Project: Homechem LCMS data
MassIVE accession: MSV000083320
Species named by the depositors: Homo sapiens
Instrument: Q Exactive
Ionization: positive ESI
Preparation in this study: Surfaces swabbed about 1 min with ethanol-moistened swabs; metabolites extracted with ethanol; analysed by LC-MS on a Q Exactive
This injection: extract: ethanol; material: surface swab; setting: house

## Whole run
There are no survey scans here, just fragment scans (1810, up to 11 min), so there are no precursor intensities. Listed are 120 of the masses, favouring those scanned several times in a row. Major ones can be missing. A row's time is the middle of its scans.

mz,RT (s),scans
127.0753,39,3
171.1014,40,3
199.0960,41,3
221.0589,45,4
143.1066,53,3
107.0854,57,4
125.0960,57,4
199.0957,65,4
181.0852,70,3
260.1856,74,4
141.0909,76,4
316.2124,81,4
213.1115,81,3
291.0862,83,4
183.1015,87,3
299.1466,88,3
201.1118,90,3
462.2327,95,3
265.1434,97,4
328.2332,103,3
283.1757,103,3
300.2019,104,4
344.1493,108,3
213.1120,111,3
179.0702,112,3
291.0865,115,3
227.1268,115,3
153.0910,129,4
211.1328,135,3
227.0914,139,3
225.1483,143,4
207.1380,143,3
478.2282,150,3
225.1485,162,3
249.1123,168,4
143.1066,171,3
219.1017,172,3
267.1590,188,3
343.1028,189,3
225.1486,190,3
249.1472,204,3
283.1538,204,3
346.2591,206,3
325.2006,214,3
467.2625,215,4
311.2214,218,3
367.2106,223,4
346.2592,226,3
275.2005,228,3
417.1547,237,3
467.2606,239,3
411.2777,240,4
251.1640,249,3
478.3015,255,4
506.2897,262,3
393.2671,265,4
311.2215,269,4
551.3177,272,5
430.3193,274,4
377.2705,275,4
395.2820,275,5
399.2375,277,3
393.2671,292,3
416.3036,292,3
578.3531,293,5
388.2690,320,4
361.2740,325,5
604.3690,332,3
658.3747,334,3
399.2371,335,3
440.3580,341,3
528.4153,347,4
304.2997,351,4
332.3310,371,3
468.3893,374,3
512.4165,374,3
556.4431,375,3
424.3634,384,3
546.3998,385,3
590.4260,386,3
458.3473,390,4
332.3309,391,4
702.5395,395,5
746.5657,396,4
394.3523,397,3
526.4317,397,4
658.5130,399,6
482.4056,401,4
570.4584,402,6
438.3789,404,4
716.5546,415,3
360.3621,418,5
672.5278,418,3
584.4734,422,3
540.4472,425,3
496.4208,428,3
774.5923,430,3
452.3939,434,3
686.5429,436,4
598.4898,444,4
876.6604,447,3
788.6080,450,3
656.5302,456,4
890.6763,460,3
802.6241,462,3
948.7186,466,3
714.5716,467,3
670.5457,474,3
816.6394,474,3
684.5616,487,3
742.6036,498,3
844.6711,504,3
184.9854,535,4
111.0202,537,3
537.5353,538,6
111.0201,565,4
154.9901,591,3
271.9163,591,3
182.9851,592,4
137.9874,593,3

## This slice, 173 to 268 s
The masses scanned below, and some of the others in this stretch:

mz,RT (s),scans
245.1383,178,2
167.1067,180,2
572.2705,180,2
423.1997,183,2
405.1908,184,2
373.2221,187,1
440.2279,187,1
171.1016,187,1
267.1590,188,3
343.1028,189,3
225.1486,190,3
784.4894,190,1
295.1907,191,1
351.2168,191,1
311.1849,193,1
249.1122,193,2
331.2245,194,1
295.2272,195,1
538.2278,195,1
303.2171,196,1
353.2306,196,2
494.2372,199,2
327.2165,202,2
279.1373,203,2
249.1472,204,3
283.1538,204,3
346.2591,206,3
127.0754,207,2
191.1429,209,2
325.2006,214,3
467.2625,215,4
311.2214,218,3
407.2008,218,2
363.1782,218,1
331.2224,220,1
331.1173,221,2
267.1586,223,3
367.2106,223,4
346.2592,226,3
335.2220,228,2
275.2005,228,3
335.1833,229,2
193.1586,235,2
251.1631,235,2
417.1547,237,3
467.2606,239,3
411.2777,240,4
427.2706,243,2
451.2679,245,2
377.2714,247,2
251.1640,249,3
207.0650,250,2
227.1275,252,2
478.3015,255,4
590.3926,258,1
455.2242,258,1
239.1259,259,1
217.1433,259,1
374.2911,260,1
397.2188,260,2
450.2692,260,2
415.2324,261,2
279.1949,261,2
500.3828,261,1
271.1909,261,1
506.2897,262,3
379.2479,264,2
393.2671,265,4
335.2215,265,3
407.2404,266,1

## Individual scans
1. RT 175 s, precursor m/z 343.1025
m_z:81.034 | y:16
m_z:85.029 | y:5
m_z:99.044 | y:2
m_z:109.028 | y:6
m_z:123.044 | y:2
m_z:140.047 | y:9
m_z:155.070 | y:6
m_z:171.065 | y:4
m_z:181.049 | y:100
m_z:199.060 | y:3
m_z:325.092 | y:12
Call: Tentatively COc1cc(C(=O)OCC2OC(O)C(O)C(O)C2O)cc(OC)c1O or a related isomer (C15H20O10, [M+H-H2O]+).
Fragment ions: 81.034 C5H5O+ | 85.029 C4H5O2+ | 109.028 C6H5O2+ | 155.070 C8H11O3+ | 181.049 C9H9O4+ | 325.092 C15H17O8+

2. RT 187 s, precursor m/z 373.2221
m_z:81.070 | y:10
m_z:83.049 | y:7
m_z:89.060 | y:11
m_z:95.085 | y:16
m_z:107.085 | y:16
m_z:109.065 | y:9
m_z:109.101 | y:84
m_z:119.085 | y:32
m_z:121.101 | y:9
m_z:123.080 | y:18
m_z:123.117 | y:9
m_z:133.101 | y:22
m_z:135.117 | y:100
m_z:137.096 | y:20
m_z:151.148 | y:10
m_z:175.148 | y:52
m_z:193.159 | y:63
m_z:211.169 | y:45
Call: Likely formula C19H32O7 ([M+H]+, ion C19H33O7+).
Fragment ions: 81.070 C6H9+ | 83.049 C5H7O+ | 89.060 C4H9O2+ | 95.085 C7H11+ | 107.085 C8H11+ | 109.065 C7H9O+ | 109.101 C8H13+ | 119.085 C9H11+ | 121.101 C9H13+ | 123.080 C8H11O+ | 123.117 C9H15+ | 133.101 C10H13+ | 135.117 C10H15+ | 137.096 C9H13O+ | 151.148 C11H19+ | 175.148 C13H19+ | 193.159 C13H21O+ | 211.169 C13H23O2+
Candidates for C19H32O7 [M+H]+, with the chance of each: CC1=CC(=O)CC(C)(C)C1CCC(C)OC1OC(CO)C(O)C(O)C1O (0.12) | none of these (0.88)

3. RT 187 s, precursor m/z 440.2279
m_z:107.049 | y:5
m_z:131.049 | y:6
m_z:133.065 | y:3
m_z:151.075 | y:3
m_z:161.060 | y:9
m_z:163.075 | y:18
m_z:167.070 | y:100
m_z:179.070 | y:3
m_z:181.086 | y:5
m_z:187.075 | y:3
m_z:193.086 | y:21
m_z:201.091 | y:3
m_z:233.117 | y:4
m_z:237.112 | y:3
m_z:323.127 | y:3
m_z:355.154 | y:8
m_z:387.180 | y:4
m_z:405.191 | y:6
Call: [M+NH4]+ of C22H30O8; best candidate, uncertain: 5,5'-Dimethoxysecoisolariciresinol, COc1cc(CC(CO)C(CO)Cc2cc(OC)c(O)c(OC)c2)cc(OC)c1O.
Fragment ions: 107.049 C7H7O+ | 131.049 C9H7O+ | 161.060 C10H9O2+ | 163.075 C10H11O2+ | 167.070 C9H11O3+ | 181.086 C10H13O3+ | 193.086 C11H13O3+ | 355.154 C21H23O5+ | 405.191 C22H29O7+
Candidates for C22H30O8 [M+NH4]+, with the chance of each: 5,5'-Dimethoxysecoisolariciresinol, COc1cc(CC(CO)C(CO)Cc2cc(OC)c(O)c(OC)c2)cc(OC)c1O (0.54) | none of these (0.46)

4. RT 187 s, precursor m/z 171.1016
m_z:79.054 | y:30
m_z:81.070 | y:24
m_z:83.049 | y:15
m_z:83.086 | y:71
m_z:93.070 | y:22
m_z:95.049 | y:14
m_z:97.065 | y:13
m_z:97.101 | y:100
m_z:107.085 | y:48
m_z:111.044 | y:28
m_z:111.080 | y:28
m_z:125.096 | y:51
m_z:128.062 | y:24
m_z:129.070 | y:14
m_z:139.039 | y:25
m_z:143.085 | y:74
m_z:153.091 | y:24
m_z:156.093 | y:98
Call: Likely formula C9H14O3 ([M+H]+, ion C9H15O3+).
Fragment ions: 79.054 C6H7+ | 81.070 C6H9+ | 83.049 C5H7O+ | 83.086 C6H11+ | 93.070 C7H9+ | 95.049 C6H7O+ | 97.065 C6H9O+ | 97.101 C7H13+ | 107.085 C8H11+ | 111.044 C6H7O2+ | 111.080 C7H11O+ | 125.096 C8H13O+ | 153.091 C9H13O2+

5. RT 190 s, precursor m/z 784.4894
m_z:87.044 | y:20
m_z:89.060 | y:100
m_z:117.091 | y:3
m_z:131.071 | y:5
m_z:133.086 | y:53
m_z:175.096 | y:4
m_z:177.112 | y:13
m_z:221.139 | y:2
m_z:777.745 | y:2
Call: [M+NH4]+ of C34H70O18, probably HO-PEG17-OH, OCCOCCOCCOCCOCCOCCOCCOCCOCCOCCOCCOCCOCCOCCOCCOCCOCCO.
Fragment ions: 87.044 C4H7O2+ | 89.060 C4H9O2+ (piece *CCOCCO) | 131.071 C6H11O3+ | 133.086 C6H13O3+ (piece *CCOCCOCCO) | 177.112 C8H17O4+ (piece *CCOCCOCCOCCO)
Candidates for C34H70O18 [M+NH4]+, with the chance of each: HO-PEG17-OH, OCCOCCOCCOCCOCCOCCOCCOCCOCCOCCOCCOCCOCCOCCOCCOCCOCCO (0.87) | none of these (0.13)

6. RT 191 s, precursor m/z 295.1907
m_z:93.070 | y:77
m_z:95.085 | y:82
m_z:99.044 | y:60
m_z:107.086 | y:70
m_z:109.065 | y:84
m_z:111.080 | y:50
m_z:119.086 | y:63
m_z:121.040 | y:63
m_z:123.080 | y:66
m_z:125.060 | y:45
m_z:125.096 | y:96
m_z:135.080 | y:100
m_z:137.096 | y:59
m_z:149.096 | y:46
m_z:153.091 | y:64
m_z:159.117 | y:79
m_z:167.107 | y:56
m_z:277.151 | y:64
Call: Likely formula C17H26O4 ([M+H]+, ion C17H27O4+).
Fragment ions: 93.070 C7H9+ | 95.085 C7H11+ | 99.044 C5H7O2+ | 107.086 C8H11+ | 109.065 C7H9O+ | 111.080 C7H11O+ | 119.086 C9H11+ | 123.080 C8H11O+ | 125.060 C7H9O2+ | 125.096 C8H13O+ | 135.080 C9H11O+ | 137.096 C9H13O+ | 149.096 C10H13O+ | 153.091 C9H13O2+ | 159.117 C12H15+ | 167.107 C10H15O2+

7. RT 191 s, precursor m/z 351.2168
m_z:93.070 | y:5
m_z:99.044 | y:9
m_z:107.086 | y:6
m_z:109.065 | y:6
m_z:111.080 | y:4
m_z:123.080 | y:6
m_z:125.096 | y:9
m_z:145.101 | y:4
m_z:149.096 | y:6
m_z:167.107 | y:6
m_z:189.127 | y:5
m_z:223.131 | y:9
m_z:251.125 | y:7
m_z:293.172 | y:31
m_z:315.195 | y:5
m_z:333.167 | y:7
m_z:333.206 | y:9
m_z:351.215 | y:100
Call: Ion formula C20H31O5+; adduct and structure open.
Fragment ions: 93.070 C7H9+ | 99.044 C5H7O2+ | 107.086 C8H11+ | 109.065 C7H9O+ | 111.080 C7H11O+ | 123.080 C8H11O+ | 125.096 C8H13O+ | 145.101 C11H13+ | 149.096 C10H13O+ | 167.107 C10H15O2+ | 189.127 C13H17O+ | 315.195 C20H27O3+ | 333.206 C20H29O4+ | 351.215 C20H31O5+ (precursor)

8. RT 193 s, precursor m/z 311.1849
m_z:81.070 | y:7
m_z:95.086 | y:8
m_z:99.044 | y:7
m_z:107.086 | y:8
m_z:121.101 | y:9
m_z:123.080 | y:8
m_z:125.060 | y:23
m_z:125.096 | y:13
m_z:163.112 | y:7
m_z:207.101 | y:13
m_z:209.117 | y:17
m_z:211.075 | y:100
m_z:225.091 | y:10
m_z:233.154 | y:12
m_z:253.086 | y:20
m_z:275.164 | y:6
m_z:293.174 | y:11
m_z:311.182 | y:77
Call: Probably not a sample metabolite as such: calcium adduct ion, CaC11H31N2O5+.

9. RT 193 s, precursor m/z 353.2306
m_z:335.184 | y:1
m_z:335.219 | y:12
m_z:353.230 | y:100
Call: Ion formula probably C18H34NaO5+. A better scan would help confirm this.
Fragment ions: 335.219 C18H32NaO4+ | 353.230 C18H34NaO5+ (precursor)

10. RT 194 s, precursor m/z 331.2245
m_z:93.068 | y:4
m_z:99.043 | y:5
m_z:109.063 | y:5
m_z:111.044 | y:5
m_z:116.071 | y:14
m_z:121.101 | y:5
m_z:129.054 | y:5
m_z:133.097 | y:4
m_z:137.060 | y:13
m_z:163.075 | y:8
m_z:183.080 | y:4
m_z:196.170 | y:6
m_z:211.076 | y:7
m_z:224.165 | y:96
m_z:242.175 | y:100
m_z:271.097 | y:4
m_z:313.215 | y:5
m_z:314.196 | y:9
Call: Ion formula probably C16H31N2O5+.
Fragment ions: 111.044 C6H7O2+ | 116.071 C5H10NO2+ | 121.101 C9H13+ | 129.054 C6H9O3+ | 133.097 C5H13N2O2+ | 137.060 C8H9O2+ | 163.075 C10H11O2+ | 196.170 C12H22NO+ | 224.165 C13H22NO2+ | 242.175 C13H24NO3+ | 314.196 C16H28NO5+

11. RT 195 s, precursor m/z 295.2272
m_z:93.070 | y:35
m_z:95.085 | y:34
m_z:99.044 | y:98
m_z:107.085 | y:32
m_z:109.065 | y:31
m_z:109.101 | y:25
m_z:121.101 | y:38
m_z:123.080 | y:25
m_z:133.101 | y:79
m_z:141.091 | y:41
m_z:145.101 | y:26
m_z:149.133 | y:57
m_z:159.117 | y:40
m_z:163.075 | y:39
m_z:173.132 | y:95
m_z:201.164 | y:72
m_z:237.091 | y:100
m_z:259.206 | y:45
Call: Likely formula C18H30O3 ([M+H]+, ion C18H31O3+).
Fragment ions: 93.070 C7H9+ | 95.085 C7H11+ | 99.044 C5H7O2+ | 107.085 C8H11+ | 109.065 C7H9O+ | 109.101 C8H13+ | 121.101 C9H13+ | 123.080 C8H11O+ | 133.101 C10H13+ | 141.091 C8H13O2+ | 145.101 C11H13+ | 149.133 C11H17+ | 159.117 C12H15+ | 201.164 C15H21+ | 259.206 C18H27O+

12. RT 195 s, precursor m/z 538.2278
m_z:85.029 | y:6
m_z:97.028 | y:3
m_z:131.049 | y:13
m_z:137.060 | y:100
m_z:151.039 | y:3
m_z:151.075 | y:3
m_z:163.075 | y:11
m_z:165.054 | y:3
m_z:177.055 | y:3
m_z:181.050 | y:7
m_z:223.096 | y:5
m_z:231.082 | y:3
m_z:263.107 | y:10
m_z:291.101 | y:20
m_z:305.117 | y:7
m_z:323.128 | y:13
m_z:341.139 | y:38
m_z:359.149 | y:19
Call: Tentatively Matairesinoside, COc1cc(CC2COC(=O)C2Cc2ccc(OC3OC(CO)C(O)C(O)C3O)c(OC)c2)ccc1O or a related isomer (C26H32O11, [M+NH4]+).
Fragment ions: 85.029 C4H5O2+ | 131.049 C9H7O+ | 137.060 C8H9O2+ | 163.075 C10H11O2+ | 181.050 C9H9O4+ | 223.096 C12H15O4+ | 263.107 C18H15O2+ | 291.101 C19H15O3+ | 341.139 C20H21O5+ | 359.149 C20H23O6+

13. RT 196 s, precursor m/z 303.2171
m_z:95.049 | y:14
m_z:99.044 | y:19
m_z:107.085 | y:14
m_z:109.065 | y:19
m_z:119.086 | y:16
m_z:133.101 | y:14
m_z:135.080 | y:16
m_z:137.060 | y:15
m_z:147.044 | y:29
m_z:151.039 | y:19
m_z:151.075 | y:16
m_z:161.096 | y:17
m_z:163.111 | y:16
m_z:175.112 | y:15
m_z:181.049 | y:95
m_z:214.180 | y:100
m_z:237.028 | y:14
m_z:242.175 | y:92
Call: Ion formula probably C16H31O5+. A better scan would help confirm this.

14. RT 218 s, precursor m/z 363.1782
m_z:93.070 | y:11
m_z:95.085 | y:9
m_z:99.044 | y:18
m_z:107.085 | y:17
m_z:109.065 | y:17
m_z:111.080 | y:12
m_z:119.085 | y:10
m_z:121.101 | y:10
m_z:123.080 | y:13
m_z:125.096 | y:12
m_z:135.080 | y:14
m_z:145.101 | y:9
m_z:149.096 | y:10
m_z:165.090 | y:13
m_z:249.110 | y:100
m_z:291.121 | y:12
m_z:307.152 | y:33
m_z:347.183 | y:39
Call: Ion formula probably C18H28NaO6+. This ion alone may not settle the call.
Fragment ions: 93.070 C7H9+ | 95.085 C7H11+ | 99.044 C5H7O2+ | 107.085 C8H11+ | 109.065 C7H9O+ | 111.080 C7H11O+ | 119.085 C9H11+ | 121.101 C9H13+ | 123.080 C8H11O+ | 125.096 C8H13O+ | 135.080 C9H11O+ | 145.101 C11H13+ | 149.096 C10H13O+ | 165.090 C10H13O2+ | 249.110 C12H18NaO4+ | 291.121 C14H20NaO5+ | 307.152 C15H24NaO5+

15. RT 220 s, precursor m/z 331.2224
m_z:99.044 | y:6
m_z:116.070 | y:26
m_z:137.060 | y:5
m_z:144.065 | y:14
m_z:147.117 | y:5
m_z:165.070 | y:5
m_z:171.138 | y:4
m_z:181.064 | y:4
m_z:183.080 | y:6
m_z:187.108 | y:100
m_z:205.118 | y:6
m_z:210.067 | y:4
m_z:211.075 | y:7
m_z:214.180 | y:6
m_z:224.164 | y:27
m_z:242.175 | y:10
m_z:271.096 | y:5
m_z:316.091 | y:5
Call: Best formula C16H30N2O5 as [M+H]+; not identified further.
Fragment ions: 99.044 C5H7O2+ | 116.070 C5H10NO2+ | 137.060 C8H9O2+ | 144.065 C6H10NO3+ | 147.117 C11H15+ | 165.070 C13H9+ | 171.138 C10H19O2+ | 187.108 C8H15N2O3+ | 205.118 C8H17N2O4+ | 214.180 C12H24NO2+ | 224.164 C13H22NO2+ | 242.175 C13H24NO3+

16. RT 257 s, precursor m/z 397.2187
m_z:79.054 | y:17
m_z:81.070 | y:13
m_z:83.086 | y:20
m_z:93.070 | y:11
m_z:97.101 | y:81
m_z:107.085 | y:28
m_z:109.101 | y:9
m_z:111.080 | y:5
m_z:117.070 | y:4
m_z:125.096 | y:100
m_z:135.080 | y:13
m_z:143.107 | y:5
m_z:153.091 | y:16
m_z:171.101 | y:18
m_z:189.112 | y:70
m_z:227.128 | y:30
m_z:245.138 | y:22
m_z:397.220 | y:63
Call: Candidate ion formulas, none certain: C19H34NaO7+, score 0.22. Fragments with one fitting formula: 171.101 C9H15O3+, 143.107 C8H15O2+, 135.080 C9H11O+, 125.096 C8H13O+, 109.101 C8H13+, 107.085 C8H11+, 97.101 C7H13+, 93.070 C7H9+, 83.086 C6H11+, 81.070 C6H9+, 79.054 C6H7+.

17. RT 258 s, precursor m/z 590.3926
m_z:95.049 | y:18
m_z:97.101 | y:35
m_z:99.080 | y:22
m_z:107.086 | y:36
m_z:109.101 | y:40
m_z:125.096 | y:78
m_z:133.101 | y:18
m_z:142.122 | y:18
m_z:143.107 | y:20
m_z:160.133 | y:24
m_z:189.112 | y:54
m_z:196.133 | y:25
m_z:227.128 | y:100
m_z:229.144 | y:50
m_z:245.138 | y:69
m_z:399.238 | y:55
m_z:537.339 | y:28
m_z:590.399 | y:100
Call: Fragments with one fitting formula: 160.133 C8H18NO2+, 143.107 C8H15O2+, 142.122 C8H16NO+, 133.101 C10H13+, 125.096 C8H13O+, 109.101 C8H13+, 107.086 C8H11+, 99.080 C6H11O+, 97.101 C7H13+, 95.049 C6H7O+.

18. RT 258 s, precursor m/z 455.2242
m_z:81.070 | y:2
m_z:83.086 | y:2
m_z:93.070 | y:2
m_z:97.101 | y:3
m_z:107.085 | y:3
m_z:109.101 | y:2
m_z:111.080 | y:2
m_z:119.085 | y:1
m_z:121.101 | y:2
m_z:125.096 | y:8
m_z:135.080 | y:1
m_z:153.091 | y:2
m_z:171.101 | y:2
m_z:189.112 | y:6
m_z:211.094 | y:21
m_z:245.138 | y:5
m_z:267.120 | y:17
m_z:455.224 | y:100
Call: Ion formula probably C21H36NaO9+.
Fragment ions: 81.070 C6H9+ | 83.086 C6H11+ | 93.070 C7H9+ | 97.101 C7H13+ | 107.085 C8H11+ | 109.101 C8H13+ | 111.080 C7H11O+ | 119.085 C9H11+ | 121.101 C9H13+ | 125.096 C8H13O+ | 135.080 C9H11O+ | 153.091 C9H13O2+ | 171.101 C9H15O3+ | 189.112 C9H17O4+ | 211.094 C9H16NaO4+ | 245.138 C12H21O5+ | 267.120 C12H20NaO5+ | 455.224 C21H36NaO9+ (precursor)

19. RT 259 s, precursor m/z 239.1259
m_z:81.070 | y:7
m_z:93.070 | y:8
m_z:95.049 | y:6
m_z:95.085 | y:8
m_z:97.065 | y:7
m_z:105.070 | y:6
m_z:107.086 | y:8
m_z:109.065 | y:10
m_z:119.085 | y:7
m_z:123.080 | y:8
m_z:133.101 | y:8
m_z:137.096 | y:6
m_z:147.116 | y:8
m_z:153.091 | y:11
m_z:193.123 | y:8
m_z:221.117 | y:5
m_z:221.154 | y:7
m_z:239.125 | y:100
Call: Ion formula probably C11H20NaO4+. This ion alone may not settle the call.
Fragment ions: 81.070 C6H9+ | 93.070 C7H9+ | 95.049 C6H7O+ | 95.085 C7H11+ | 97.065 C6H9O+ | 105.070 C8H9+ | 107.086 C8H11+ | 109.065 C7H9O+ | 119.085 C9H11+ | 123.080 C8H11O+ | 133.101 C10H13+ | 137.096 C9H13O+ | 147.116 C11H15+ | 153.091 C9H13O2+ | 239.125 C11H20NaO4+ (precursor)

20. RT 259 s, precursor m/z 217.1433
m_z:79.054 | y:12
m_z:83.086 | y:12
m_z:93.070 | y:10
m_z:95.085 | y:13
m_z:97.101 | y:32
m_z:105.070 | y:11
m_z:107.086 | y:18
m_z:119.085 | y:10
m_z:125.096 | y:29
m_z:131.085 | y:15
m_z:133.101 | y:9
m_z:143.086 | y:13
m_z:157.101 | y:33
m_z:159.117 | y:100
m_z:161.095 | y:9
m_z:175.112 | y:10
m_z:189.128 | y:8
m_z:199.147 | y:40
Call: Likely formula C11H20O4 ([M+H]+, ion C11H21O4+).

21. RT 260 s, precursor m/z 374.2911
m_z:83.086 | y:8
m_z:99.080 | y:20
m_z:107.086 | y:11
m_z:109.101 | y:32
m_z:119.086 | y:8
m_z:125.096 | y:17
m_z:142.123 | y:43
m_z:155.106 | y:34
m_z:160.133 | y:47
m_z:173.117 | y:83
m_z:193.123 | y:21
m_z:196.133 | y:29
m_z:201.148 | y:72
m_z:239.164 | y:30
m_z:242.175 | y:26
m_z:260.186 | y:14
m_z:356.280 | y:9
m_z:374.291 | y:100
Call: Ion formula probably C20H40NO5+.
Fragment ions: 83.086 C6H11+ | 99.080 C6H11O+ | 107.086 C8H11+ | 109.101 C8H13+ | 119.086 C9H11+ | 125.096 C8H13O+ | 142.123 C8H16NO+ | 155.106 C9H15O2+ | 160.133 C8H18NO2+ | 173.117 C9H17O3+ | 193.123 C12H17O2+ | 196.133 C11H18NO2+ | 201.148 C11H21O3+ | 242.175 C13H24NO3+ | 260.186 C13H26NO4+ | 356.280 C20H38NO4+ | 374.291 C20H40NO5+ (precursor)

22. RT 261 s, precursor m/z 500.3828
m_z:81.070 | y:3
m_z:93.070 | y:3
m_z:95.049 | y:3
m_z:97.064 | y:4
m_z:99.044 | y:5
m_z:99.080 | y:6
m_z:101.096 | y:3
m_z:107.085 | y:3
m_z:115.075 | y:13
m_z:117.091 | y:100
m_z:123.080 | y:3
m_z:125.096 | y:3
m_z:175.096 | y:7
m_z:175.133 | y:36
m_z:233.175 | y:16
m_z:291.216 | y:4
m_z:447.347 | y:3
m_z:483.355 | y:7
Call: Candidate ion formulas, none certain: C28H51N3NaO3+, score 0.08. Fragments with one fitting formula: 117.091 C6H13O2+, 115.075 C6H11O2+, 99.080 C6H11O+, 99.044 C5H7O2+.

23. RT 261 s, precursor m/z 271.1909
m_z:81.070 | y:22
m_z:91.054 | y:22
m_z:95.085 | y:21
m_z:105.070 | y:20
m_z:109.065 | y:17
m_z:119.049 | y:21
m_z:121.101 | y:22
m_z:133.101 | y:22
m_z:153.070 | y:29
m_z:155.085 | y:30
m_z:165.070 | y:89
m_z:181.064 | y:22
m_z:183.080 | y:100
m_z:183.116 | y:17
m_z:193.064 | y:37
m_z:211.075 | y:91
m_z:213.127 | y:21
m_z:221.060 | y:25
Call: Ion formula C15H27O4+; adduct and structure open. A better scan would help confirm this.

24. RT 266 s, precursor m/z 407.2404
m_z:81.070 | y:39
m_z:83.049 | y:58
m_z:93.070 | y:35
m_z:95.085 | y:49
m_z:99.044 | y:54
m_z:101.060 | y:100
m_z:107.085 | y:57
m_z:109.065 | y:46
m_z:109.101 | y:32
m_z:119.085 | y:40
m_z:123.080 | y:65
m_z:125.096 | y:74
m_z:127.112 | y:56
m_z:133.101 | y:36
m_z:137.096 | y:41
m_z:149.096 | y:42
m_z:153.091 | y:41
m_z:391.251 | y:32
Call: Formula C23H34O6 ([M+H]+), rings plus double bonds: 7. No structure assigned.
Fragment ions: 81.070 C6H9+ | 83.049 C5H7O+ | 93.070 C7H9+ | 95.085 C7H11+ | 99.044 C5H7O2+ | 101.060 C5H9O2+ | 107.085 C8H11+ | 109.065 C7H9O+ | 109.101 C8H13+ | 119.085 C9H11+ | 123.080 C8H11O+ | 125.096 C8H13O+ | 127.112 C8H15O+ | 133.101 C10H13+ | 137.096 C9H13O+ | 149.096 C10H13O+ | 153.091 C9H13O2+

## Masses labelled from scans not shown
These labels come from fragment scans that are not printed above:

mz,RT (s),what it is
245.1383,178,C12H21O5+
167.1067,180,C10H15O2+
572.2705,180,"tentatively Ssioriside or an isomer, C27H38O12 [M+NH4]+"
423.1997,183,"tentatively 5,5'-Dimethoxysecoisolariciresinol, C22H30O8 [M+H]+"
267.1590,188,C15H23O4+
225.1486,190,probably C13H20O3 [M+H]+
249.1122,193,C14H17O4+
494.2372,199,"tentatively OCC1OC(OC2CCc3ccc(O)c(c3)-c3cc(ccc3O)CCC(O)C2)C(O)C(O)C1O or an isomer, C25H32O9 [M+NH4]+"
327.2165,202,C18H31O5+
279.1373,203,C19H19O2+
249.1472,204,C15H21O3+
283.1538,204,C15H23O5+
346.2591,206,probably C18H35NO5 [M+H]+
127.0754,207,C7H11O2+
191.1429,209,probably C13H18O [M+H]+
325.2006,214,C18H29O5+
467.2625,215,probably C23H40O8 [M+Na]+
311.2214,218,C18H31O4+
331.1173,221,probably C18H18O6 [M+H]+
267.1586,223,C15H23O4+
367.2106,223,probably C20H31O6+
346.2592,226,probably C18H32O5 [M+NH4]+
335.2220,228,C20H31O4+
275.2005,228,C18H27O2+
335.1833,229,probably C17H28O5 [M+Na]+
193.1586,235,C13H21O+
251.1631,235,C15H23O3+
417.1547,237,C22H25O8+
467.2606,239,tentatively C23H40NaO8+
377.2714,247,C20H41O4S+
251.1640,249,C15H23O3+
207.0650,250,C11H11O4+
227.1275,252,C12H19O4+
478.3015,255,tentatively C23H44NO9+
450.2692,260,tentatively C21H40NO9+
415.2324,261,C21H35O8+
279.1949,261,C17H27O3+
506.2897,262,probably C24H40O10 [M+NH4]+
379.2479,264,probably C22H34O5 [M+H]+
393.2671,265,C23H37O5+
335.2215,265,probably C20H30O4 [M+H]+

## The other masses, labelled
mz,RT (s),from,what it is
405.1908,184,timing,"probably [M+H-H2O]+ of the molecule that gives 440.2279 (tentatively 5,5'-Dimethoxysecoisolariciresinol)"
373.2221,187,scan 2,probably C19H32O7 [M+H]+
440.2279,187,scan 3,"tentatively 5,5'-Dimethoxysecoisolariciresinol, C22H30O8 [M+NH4]+"
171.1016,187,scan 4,probably C9H14O3 [M+H]+
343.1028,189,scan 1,"tentatively COc1cc(C(=O)OCC2OC(O)C(O)C(O)C2O)cc(OC)c1O or an isomer, C15H20O10 [M+H-H2O]+"
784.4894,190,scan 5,"likely HO-PEG17-OH, C34H70O18 [M+NH4]+, usually a lab contaminant"
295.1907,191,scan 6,probably C17H26O4 [M+H]+
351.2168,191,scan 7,C20H31O5+
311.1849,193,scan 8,probably a calcium adduct ion
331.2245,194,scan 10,tentatively C16H31N2O5+
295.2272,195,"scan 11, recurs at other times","probably C18H30O3 [M+H]+ (perhaps background, or a peak's tail)"
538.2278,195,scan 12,"tentatively Matairesinoside or an isomer, C26H32O11 [M+NH4]+"
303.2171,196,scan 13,tentatively C16H31O5+
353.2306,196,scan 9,tentatively C18H34NaO5+
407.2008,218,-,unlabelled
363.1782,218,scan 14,tentatively C18H28NaO6+
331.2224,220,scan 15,probably C16H30N2O5 [M+H]+
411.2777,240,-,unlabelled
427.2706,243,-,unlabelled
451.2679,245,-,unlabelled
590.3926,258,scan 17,unlabelled
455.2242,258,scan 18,tentatively C21H36NaO9+
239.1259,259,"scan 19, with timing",probably [M+Na]+ of the molecule that gives 217.1433 (C11H20O4)
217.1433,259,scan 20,probably C11H20O4 [M+H]+
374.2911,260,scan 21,tentatively C20H40NO5+
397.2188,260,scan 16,unlabelled
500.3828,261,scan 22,unlabelled
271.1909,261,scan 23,probably C15H27O4+
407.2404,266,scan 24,probably C23H34O6 [M+H]+

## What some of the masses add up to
- At 187 s, 2 masses probably come from one molecule, tentatively 5,5'-Dimethoxysecoisolariciresinol (C22H30O8): 440.2279 [M+NH4]+ and 405.1908 [M+H-H2O]+.
- At 259 s, 2 masses probably come from one molecule, C11H20O4: 217.1433 [M+H]+ and 239.1259 [M+Na]+.